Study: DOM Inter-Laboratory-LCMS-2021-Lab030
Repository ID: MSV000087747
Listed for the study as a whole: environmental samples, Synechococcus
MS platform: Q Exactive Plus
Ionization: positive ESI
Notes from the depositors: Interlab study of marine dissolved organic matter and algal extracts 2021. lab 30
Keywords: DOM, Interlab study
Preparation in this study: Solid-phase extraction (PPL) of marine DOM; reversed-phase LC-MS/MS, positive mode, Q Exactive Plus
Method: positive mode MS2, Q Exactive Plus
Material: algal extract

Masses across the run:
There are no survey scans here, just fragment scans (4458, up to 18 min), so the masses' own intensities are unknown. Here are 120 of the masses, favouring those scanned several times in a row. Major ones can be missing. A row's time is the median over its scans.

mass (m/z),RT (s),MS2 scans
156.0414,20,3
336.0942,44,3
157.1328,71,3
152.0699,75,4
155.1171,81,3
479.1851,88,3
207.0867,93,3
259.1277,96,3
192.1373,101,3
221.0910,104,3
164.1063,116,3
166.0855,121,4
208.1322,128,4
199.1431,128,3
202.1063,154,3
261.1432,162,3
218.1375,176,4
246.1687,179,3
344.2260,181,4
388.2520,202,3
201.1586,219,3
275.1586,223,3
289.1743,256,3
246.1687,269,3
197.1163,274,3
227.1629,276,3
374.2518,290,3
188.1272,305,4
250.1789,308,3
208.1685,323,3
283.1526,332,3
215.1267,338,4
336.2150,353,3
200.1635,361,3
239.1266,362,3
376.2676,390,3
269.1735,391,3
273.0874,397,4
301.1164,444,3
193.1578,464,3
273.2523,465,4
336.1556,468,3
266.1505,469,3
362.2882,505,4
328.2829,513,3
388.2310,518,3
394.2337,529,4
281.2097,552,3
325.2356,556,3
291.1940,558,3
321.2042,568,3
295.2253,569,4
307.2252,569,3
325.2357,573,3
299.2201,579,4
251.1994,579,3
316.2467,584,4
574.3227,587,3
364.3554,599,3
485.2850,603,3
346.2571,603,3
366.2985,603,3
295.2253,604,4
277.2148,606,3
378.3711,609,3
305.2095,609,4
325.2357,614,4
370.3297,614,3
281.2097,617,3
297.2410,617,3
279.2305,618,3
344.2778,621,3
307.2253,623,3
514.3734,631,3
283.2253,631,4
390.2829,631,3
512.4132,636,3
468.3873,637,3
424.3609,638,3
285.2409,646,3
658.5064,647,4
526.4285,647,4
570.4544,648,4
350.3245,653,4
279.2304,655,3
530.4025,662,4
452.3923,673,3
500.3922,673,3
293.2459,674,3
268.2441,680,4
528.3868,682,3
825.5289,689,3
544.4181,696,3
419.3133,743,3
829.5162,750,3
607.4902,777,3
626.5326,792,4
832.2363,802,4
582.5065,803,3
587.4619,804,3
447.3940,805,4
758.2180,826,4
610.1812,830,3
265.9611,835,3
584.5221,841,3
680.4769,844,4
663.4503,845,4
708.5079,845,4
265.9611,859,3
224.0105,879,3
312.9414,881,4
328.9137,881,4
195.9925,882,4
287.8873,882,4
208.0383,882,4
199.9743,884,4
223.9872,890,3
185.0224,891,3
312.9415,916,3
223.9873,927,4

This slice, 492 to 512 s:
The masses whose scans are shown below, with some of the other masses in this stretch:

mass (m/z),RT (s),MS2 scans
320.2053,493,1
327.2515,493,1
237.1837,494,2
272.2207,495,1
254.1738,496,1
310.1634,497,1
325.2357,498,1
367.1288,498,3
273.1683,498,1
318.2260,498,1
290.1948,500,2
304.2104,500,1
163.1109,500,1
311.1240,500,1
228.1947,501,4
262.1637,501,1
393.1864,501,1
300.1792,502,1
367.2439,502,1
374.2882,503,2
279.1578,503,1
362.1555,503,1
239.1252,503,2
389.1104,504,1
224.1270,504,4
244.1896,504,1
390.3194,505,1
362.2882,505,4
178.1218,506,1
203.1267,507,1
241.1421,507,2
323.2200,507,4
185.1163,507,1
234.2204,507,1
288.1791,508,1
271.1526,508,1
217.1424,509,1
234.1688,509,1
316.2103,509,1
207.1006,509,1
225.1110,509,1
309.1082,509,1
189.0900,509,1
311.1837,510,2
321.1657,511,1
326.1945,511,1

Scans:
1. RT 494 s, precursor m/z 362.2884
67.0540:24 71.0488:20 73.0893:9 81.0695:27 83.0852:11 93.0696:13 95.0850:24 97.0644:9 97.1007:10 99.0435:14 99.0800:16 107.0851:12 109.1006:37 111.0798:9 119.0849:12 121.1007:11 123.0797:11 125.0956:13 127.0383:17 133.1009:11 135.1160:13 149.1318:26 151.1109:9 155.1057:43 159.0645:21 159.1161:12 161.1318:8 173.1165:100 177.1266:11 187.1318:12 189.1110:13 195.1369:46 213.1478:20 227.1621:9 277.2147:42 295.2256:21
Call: C19H40NO5+; most likely C19H36O5 as [M+NH4]+. No structure assigned. Likely class: Fatty Acyls.
Annotated peaks: 67.0540 C5H7+; 71.0488 C4H7O+; 81.0695 C6H9+; 83.0852 C6H11+; 93.0696 C7H9+; 95.0850 C7H11+; 97.0644 C6H9O+; 97.1007 C7H13+; 99.0435 C5H7O2+; 99.0800 C6H11O+; 107.0851 C8H11+; 109.1006 C8H13+; 111.0798 C7H11O+; 119.0849 C9H11+; 121.1007 C9H13+; 123.0797 C8H11O+; 125.0956 C8H13O+; 127.0383 C6H7O3+; 133.1009 C10H13+; 135.1160 C10H15+; 149.1318 C11H17+; 151.1109 C10H15O+; 155.1057 C9H15O2+; 159.0645 C7H11O4+; 159.1161 C12H15+; 161.1318 C12H17+; 173.1165 C9H17O3+; 177.1266 C12H17O+; 187.1318 C10H19O3+; 189.1110 C9H17O4+; 195.1369 C12H19O2+; 277.2147 C18H29O2+; 295.2256 C18H31O3+

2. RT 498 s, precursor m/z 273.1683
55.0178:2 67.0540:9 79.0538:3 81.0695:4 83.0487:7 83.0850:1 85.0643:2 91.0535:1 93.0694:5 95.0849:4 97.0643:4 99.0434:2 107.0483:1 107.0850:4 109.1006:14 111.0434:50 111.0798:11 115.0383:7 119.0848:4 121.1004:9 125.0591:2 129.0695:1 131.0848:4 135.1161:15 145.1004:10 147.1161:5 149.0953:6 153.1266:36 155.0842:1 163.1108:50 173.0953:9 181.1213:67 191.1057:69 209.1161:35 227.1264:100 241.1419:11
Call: C14H25O5+; most likely C14H24O5 as [M+H]+. No structure assigned.
Annotated peaks: 67.0540 C5H7+; 81.0695 C6H9+; 83.0487 C5H7O+; 93.0694 C7H9+; 107.0850 C8H11+; 109.1006 C8H13+; 111.0434 C6H7O2+; 111.0798 C7H11O+; 115.0383 C5H7O3+; 121.1004 C9H13+; 135.1161 C10H15+; 145.1004 C11H13+; 147.1161 C11H15+; 149.0953 C10H13O+; 153.1266 C10H17O+; 163.1108 C11H15O+; 173.0953 C12H13O+; 181.1213 C11H17O2+ loss of C3H8O3; 191.1057 C12H15O2+; 209.1161 C12H17O3+; 227.1264 C12H19O4+ loss of C2H6O; 241.1419 C13H21O4+ loss of CH4O

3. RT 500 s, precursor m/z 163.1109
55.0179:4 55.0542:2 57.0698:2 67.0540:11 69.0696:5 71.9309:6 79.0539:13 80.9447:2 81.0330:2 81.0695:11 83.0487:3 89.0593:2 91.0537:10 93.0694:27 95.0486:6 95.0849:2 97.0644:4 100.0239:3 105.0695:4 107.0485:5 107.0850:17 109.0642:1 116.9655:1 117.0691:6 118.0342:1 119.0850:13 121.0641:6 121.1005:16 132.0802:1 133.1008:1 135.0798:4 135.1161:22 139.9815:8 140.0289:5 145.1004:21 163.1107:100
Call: Composition C11H15O+; not identified further.
Annotated peaks: 55.0179 C3H3O+; 55.0542 C4H7+; 57.0698 C4H9+; 67.0540 C5H7+ loss of C6H8O; 69.0696 C5H9+ loss of C6H6O; 79.0539 C6H7+ loss of C5H8O; 81.0330 C5H5O+ loss of C6H10; 81.0695 C6H9+ loss of C5H6O; 83.0487 C5H7O+ loss of C6H8; 91.0537 C7H7+ loss of C4H8O; 93.0694 C7H9+ loss of C4H6O; 95.0486 C6H7O+ loss of C5H8; 95.0849 C7H11+ loss of C4H4O; 97.0644 C6H9O+ loss of C5H6; 105.0695 C8H9+ loss of C3H6O; 107.0485 C7H7O+ loss of C4H8; 107.0850 C8H11+ loss of C3H4O; 117.0691 C9H9+ loss of C2H6O; 119.0850 C9H11+ loss of C2H4O; 121.0641 C8H9O+ loss of C3H6; 121.1005 C9H13+ loss of C2H2O; 133.1008 C10H13+ loss of CH2O; 135.0798 C9H11O+ loss of C2H4; 135.1161 C10H15+ loss of CO; 145.1004 C11H13+ loss of H2O; 163.1107 C11H15O+ (precursor)

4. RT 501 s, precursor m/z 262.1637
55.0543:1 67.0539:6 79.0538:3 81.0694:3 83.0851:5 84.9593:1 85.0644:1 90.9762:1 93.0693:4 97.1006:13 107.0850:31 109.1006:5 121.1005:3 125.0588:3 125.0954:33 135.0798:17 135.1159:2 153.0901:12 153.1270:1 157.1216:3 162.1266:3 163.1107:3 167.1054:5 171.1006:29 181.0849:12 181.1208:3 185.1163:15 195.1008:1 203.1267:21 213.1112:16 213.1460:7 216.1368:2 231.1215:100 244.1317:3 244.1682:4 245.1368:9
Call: C12H24NO5+; most likely C12H20O5 as [M+NH4]+. No structure assigned.
Annotated peaks: 67.0539 C5H7+; 83.0851 C6H11+; 97.1006 C7H13+; 107.0850 C8H11+; 109.1006 C8H13+; 125.0954 C8H13O+; 135.0798 C9H11O+; 153.0901 C9H13O2+; 167.1054 C10H15O2+; 171.1006 C9H15O3+ loss of C3H9NO2; 181.0849 C10H13O3+; 185.1163 C10H17O3+ loss of C2H7NO2; 203.1267 C10H19O4+ loss of C2H5NO; 213.1112 C11H17O4+; 231.1215 C11H19O5+ loss of CH5N; 245.1368 C12H21O5+ loss of NH3
Ranked candidates for C12H20O5 [M+NH4]+: COC(=O)CCCCCCCC(=O)C(=O)OC (in silico): 10%; other: 90%

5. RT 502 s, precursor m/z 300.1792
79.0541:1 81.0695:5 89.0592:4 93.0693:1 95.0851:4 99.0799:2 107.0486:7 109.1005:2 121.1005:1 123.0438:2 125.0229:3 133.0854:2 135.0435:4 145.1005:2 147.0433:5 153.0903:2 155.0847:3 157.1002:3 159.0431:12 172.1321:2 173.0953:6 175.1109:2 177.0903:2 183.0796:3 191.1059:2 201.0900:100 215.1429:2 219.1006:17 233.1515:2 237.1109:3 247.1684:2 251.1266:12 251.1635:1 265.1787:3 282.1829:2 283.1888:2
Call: C15H26NO5+; most likely C15H22O5 as [M+NH4]+. No structure assigned.
Annotated peaks: 81.0695 C6H9+; 107.0486 C7H7O+; 147.0433 C9H7O2+; 159.0431 C10H7O2+; 173.0953 C12H13O+; 201.0900 C13H13O2+; 219.1006 C13H15O3+; 251.1266 C14H19O4+

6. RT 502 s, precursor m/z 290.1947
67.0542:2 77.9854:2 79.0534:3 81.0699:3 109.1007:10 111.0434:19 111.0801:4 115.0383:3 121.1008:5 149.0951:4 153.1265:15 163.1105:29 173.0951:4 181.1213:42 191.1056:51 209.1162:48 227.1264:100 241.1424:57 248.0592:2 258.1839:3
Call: Comes out with scan 2, and the two masses fit one molecule, C14H24O5, as [M+H]+ there and [M+NH4]+ here. So this ion is probably C14H28NO5+.
Annotated peaks: 109.1007 C8H13+; 111.0434 C6H7O2+; 121.1008 C9H13+; 153.1265 C10H17O+; 163.1105 C11H15O+; 181.1213 C11H17O2+; 191.1056 C12H15O2+; 209.1162 C12H17O3+; 227.1264 C12H19O4+; 241.1424 C13H21O4+

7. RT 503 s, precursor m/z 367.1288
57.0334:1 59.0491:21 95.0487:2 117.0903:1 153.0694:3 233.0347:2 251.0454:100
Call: C18H24O6P+; most likely C18H23O6P as [M+H]+. No structure assigned. Likely class: Organic phosphoric acids and derivatives.
Annotated peaks: 59.0491 C3H7O+; 251.0454 C12H12O4P+

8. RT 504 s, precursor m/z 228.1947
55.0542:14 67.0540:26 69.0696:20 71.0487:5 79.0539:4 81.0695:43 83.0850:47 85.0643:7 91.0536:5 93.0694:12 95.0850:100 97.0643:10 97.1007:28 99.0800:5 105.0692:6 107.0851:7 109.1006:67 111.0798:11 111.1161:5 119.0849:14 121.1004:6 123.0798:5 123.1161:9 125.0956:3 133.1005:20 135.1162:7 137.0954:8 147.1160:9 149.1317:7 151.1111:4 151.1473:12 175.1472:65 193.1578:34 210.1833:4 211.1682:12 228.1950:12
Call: Composition C13H26NO2+; not identified further. Likely class: Fatty Acyls.
Annotated peaks: 55.0542 C4H7+; 67.0540 C5H7+; 69.0696 C5H9+; 71.0487 C4H7O+; 79.0539 C6H7+; 81.0695 C6H9+; 83.0850 C6H11+; 85.0643 C5H9O+; 91.0536 C7H7+; 93.0694 C7H9+; 95.0850 C7H11+; 97.0643 C6H9O+; 97.1007 C7H13+; 99.0800 C6H11O+; 105.0692 C8H9+; 107.0851 C8H11+; 109.1006 C8H13+; 111.0798 C7H11O+; 111.1161 C8H15+; 119.0849 C9H11+; 121.1004 C9H13+; 123.0798 C8H11O+; 123.1161 C9H15+; 133.1005 C10H13+; 135.1162 C10H15+; 147.1160 C11H15+; 149.1317 C11H17+; 151.1111 C10H15O+; 151.1473 C11H19+ loss of C2H7NO2; 175.1472 C13H19+ loss of 2 H2O + NH3; 193.1578 C13H21O+ loss of H2O + NH3; 211.1682 C13H23O2+ loss of NH3; 228.1950 C13H26NO2+ (precursor)

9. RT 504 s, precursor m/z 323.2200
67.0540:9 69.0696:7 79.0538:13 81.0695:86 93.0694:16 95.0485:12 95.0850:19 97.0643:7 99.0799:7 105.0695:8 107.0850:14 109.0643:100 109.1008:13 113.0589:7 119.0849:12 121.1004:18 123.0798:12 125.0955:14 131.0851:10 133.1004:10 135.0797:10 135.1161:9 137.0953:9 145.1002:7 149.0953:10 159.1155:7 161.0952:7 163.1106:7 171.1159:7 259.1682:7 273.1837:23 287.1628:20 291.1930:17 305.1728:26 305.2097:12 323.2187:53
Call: Composition C19H31O4+; not identified further.
Annotated peaks: 67.0540 C5H7+; 69.0696 C5H9+; 79.0538 C6H7+; 81.0695 C6H9+; 93.0694 C7H9+; 95.0485 C6H7O+; 95.0850 C7H11+; 97.0643 C6H9O+; 99.0799 C6H11O+; 105.0695 C8H9+; 107.0850 C8H11+; 109.0643 C7H9O+; 109.1008 C8H13+; 113.0589 C6H9O2+; 119.0849 C9H11+; 121.1004 C9H13+; 123.0798 C8H11O+; 125.0955 C8H13O+; 131.0851 C10H11+; 133.1004 C10H13+; 135.0797 C9H11O+; 135.1161 C10H15+; 137.0953 C9H13O+; 145.1002 C11H13+; 149.0953 C10H13O+; 159.1155 C12H15+; 161.0952 C11H13O+; 163.1106 C11H15O+; 171.1159 C13H15+; 259.1682 C17H23O2+; 273.1837 C18H25O2+; 291.1930 C18H27O3+ loss of CH4O; 305.2097 C19H29O3+ loss of H2O; 323.2187 C19H31O4+ (precursor)

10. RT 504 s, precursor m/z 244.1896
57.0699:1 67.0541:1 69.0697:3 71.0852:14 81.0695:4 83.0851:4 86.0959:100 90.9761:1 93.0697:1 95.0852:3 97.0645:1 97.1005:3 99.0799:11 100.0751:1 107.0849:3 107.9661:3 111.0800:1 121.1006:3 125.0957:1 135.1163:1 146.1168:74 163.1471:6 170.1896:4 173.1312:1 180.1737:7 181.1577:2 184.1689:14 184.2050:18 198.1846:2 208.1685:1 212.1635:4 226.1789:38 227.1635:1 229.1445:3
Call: C13H26NO3+; most likely C13H25NO3 as [M+H]+. No structure assigned. Likely class: Carboxylic acids and derivatives.
Annotated peaks: 71.0852 C5H11+; 86.0959 C5H12N+; 99.0799 C6H11O+; 146.1168 C7H16NO2+ loss of C6H10O; 163.1471 C12H19+; 180.1737 C12H22N+ loss of CH2O2 + H2O; 184.1689 C11H22NO+ loss of C2H4O2; 212.1635 C12H22NO2+ loss of CH4O; 226.1789 C13H24NO2+ loss of H2O

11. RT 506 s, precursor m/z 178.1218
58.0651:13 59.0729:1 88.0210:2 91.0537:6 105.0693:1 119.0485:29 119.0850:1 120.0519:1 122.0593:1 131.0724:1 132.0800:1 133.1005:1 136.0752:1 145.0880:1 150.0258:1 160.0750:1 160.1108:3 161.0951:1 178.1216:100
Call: Composition C11H16NO+; not identified further.
Annotated peaks: 58.0651 C3H8N+; 91.0537 C7H7+ loss of C4H9NO; 119.0485 C8H7O+ loss of C3H9N; 133.1005 C10H13+ loss of CH3NO; 136.0752 C8H10NO+ loss of C3H6; 160.1108 C11H14N+ loss of H2O; 178.1216 C11H16NO+ (precursor)
Ranked candidates for C11H16NO [M]+: (3-formylphenyl)methyl-trimethylazanium, C[N+](C)(C)Cc1cccc(C=O)c1: 18%; (2-formylphenyl)methyl-trimethylazanium, C[N+](C)(C)Cc1ccccc1C=O: 18%; trimethyl(phenacyl)azanium, C[N+](C)(C)CC(=O)c1ccccc1: 16%; (4-formylphenyl)methyl-trimethylazanium, C[N+](C)(C)Cc1ccc(C=O)cc1: 4%; other: 44%

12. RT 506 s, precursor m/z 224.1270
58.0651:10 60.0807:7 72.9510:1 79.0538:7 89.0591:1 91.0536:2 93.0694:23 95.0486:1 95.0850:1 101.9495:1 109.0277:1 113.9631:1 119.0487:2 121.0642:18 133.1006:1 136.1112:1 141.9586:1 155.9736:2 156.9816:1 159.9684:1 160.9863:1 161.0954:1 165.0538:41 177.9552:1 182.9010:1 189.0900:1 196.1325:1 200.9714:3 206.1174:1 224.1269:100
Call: Composition C12H18NO3+; not identified further.
Annotated peaks: 58.0651 C3H8N+; 60.0807 C3H10N+; 79.0538 C6H7+; 91.0536 C7H7+; 93.0694 C7H9+; 119.0487 C8H7O+; 121.0642 C8H9O+; 165.0538 C9H9O3+ loss of C3H9N; 224.1269 C12H18NO3+ (precursor)

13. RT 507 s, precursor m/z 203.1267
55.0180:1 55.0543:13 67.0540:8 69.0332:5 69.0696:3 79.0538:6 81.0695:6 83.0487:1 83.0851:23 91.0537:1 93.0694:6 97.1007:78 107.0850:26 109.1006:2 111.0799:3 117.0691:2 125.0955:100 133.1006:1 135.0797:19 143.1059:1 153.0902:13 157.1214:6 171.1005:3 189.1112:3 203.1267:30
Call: Composition C10H19O4+; not identified further. Possibly formed in the source.
Annotated peaks: 55.0543 C4H7+; 67.0540 C5H7+; 69.0332 C4H5O+; 79.0538 C6H7+; 81.0695 C6H9+; 83.0851 C6H11+; 93.0694 C7H9+; 97.1007 C7H13+; 107.0850 C8H11+; 125.0955 C8H13O+ loss of C2H6O3; 135.0797 C9H11O+; 153.0902 C9H13O2+; 157.1214 C9H17O2+ loss of CH2O2; 203.1267 C10H19O4+ (precursor)

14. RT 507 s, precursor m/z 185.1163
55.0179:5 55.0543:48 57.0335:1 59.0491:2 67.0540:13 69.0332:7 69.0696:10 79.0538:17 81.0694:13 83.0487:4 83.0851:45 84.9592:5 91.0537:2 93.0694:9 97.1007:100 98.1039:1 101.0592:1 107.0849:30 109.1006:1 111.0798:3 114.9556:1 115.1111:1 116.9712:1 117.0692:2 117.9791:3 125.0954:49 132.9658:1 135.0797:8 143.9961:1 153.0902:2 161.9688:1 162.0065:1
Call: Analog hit: Azelaic acid | O=C(O)CCCCCCCC(=O)O | [M+H-H2O]+ | delta +14.0157 | +CH2. Ion formula C10H17O3+. Reads as one more CH2 (methylated form or homolog). The formula is firmer than the structure.
Annotated peaks: 55.0179 C3H3O+; 55.0543 C4H7+; 57.0335 C3H5O+; 59.0491 C3H7O+; 67.0540 C5H7+; 69.0332 C4H5O+; 69.0696 C5H9+; 79.0538 C6H7+; 81.0694 C6H9+; 83.0487 C5H7O+; 83.0851 C6H11+; 91.0537 C7H7+; 93.0694 C7H9+ loss of C3H8O3; 97.1007 C7H13+ loss of C3H4O3; 101.0592 C5H9O2+ loss of C5H8O; 107.0849 C8H11+ loss of C2H6O3; 109.1006 C8H13+ loss of C2H4O3; 111.0798 C7H11O+ loss of C3H6O2; 115.1111 C7H15O+ loss of C3H2O2; 125.0954 C8H13O+ loss of C2H4O2; 135.0797 C9H11O+

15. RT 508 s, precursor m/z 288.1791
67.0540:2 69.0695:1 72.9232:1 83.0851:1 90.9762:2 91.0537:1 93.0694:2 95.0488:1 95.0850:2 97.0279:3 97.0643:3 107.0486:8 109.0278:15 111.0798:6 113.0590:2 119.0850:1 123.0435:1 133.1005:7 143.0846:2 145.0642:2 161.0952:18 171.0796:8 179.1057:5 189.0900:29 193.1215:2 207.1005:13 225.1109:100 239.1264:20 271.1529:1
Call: Composition C14H26NO5+; not identified further.
Annotated peaks: 107.0486 C7H7O+; 109.0278 C6H5O2+; 111.0798 C7H11O+; 133.1005 C10H13+; 161.0952 C11H13O+; 171.0796 C12H11O+; 179.1057 C11H15O2+; 189.0900 C12H13O2+; 207.1005 C12H15O3+; 225.1109 C12H17O4+; 239.1264 C13H19O4+

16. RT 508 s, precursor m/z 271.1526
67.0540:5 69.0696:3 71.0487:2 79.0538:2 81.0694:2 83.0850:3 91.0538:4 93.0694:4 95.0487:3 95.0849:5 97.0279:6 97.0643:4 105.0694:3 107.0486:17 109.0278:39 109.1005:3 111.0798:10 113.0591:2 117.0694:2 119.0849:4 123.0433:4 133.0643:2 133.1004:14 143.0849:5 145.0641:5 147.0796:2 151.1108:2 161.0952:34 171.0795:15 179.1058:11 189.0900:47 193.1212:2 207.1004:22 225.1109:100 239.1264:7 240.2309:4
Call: C14H23O5+; most likely C14H22O5 as [M+H]+. No structure assigned.
Annotated peaks: 67.0540 C5H7+; 95.0849 C7H11+; 97.0279 C5H5O2+; 97.0643 C6H9O+; 107.0486 C7H7O+; 109.0278 C6H5O2+; 111.0798 C7H11O+; 133.1004 C10H13+; 143.0849 C11H11+; 145.0641 C10H9O+; 161.0952 C11H13O+; 171.0795 C12H11O+; 179.1058 C11H15O2+ loss of C3H8O3; 189.0900 C12H13O2+; 207.1004 C12H15O3+; 225.1109 C12H17O4+ loss of C2H6O; 239.1264 C13H19O4+ loss of CH4O

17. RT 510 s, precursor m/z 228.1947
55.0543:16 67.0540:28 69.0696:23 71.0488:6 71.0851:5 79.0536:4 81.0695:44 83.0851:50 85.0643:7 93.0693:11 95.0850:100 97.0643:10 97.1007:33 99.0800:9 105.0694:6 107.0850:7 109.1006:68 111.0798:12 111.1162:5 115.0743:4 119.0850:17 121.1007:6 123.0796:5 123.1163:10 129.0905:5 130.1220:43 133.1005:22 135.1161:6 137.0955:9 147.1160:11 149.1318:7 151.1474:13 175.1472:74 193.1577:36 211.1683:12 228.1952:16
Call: Composition C13H26NO2+; not identified further. Likely class: Fatty Acyls.
Annotated peaks: 55.0543 C4H7+; 67.0540 C5H7+; 69.0696 C5H9+; 71.0488 C4H7O+; 71.0851 C5H11+; 79.0536 C6H7+; 81.0695 C6H9+; 83.0851 C6H11+; 85.0643 C5H9O+; 93.0693 C7H9+; 95.0850 C7H11+; 97.0643 C6H9O+; 97.1007 C7H13+; 99.0800 C6H11O+; 105.0694 C8H9+; 107.0850 C8H11+; 109.1006 C8H13+; 111.0798 C7H11O+; 111.1162 C8H15+; 119.0850 C9H11+; 121.1007 C9H13+; 123.0796 C8H11O+; 123.1163 C9H15+; 129.0905 C7H13O2+ loss of C6H13N; 130.1220 C7H16NO+ loss of C6H10O; 133.1005 C10H13+; 135.1161 C10H15+; 147.1160 C11H15+; 149.1318 C11H17+; 151.1474 C11H19+ loss of C2H7NO2; 175.1472 C13H19+ loss of 2 H2O + NH3; 193.1577 C13H21O+ loss of H2O + NH3; 211.1683 C13H23O2+ loss of NH3; 228.1952 C13H26NO2+ (precursor)

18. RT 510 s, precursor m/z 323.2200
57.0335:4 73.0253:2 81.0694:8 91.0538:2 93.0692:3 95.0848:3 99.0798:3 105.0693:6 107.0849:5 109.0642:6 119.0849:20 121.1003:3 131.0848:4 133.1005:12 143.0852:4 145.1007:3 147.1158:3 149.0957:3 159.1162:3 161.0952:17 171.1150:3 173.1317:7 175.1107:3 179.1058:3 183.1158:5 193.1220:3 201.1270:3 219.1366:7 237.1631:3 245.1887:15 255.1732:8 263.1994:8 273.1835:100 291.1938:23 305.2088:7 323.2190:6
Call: Composition C19H31O4+; not identified further.
Annotated peaks: 57.0335 C3H5O+; 81.0694 C6H9+; 105.0693 C8H9+; 107.0849 C8H11+; 109.0642 C7H9O+; 119.0849 C9H11+; 133.1005 C10H13+; 161.0952 C11H13O+; 173.1317 C13H17+; 219.1366 C14H19O2+; 245.1887 C17H25O+ loss of C2H6O3; 255.1732 C18H23O+; 263.1994 C17H27O2+ loss of C2H4O2; 273.1835 C18H25O2+; 291.1938 C18H27O3+ loss of CH4O; 305.2088 C19H29O3+ loss of H2O; 323.2190 C19H31O4+ (precursor)

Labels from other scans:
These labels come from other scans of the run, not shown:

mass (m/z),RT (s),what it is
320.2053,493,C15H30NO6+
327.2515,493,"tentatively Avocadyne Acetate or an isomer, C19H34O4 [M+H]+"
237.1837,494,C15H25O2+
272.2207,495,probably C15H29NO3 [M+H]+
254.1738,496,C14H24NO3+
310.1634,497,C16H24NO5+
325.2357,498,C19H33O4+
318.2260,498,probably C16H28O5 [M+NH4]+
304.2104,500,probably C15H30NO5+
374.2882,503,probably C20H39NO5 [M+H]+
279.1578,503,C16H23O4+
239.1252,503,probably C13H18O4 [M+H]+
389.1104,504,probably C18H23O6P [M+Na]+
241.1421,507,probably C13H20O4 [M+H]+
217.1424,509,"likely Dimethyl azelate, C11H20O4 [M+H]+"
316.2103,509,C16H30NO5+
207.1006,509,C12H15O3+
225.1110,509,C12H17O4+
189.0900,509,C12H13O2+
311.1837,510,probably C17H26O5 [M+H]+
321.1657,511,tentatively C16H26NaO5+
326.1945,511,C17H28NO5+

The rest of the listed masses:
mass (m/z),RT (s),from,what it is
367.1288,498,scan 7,probably C18H23O6P [M+H]+
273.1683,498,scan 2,probably C14H24O5 [M+H]+
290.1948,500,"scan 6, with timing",probably [M+NH4]+ of the molecule that gives 273.1683 (C14H24O5)
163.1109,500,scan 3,C11H15O+
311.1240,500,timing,probably [M+K]+ of the molecule that gives 273.1683 (C14H24O5)
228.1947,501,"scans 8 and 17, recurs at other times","C13H26NO2+ (perhaps background, or a peak's tail)"
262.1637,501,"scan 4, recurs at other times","probably C12H20O5 [M+NH4]+ (perhaps background, or a peak's tail)"
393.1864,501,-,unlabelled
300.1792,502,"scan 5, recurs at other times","probably C15H22O5 [M+NH4]+ (perhaps background, or a peak's tail)"
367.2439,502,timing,probably [M+Na]+ of the molecule that gives 362.2882 (C19H36O5)
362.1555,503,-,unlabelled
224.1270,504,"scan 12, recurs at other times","C12H18NO3+ (perhaps background, or a peak's tail)"
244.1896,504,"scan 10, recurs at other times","probably C13H25NO3 [M+H]+ (perhaps background, or a peak's tail)"
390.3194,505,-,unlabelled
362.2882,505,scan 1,probably C19H36O5 [M+NH4]+
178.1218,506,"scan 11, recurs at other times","C11H16NO+ (perhaps background, or a peak's tail)"
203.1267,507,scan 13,C10H19O4+
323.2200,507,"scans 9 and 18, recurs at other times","C19H31O4+ (perhaps background, or a peak's tail)"
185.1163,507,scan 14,C10H17O3+
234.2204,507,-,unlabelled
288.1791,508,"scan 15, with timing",probably [M+NH4]+ of the molecule that gives 271.1526 (C14H22O5)
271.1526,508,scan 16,probably C14H22O5 [M+H]+
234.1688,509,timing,probably [M+NH4]+ of the molecule that gives 217.1424 (likely Dimethyl azelate)
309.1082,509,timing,probably [M+K]+ of the molecule that gives 271.1526 (C14H22O5)

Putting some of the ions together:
- At 498 s, 3 masses probably come from one molecule, C14H24O5: 273.1683 [M+H]+, 290.1948 [M+NH4]+ and 311.1240 [M+K]+.
- At 505 s, 2 masses probably come from one molecule, C19H36O5: 362.2882 [M+NH4]+ and 367.2439 [M+Na]+.
- At 508 s, 3 masses probably come from one molecule, C14H22O5: 271.1526 [M+H]+, 288.1791 [M+NH4]+ and 309.1082 [M+K]+.
- At 509 s, 2 masses probably come from one molecule, likely Dimethyl azelate (C11H20O4): 217.1424 [M+H]+ and 234.1688 [M+NH4]+.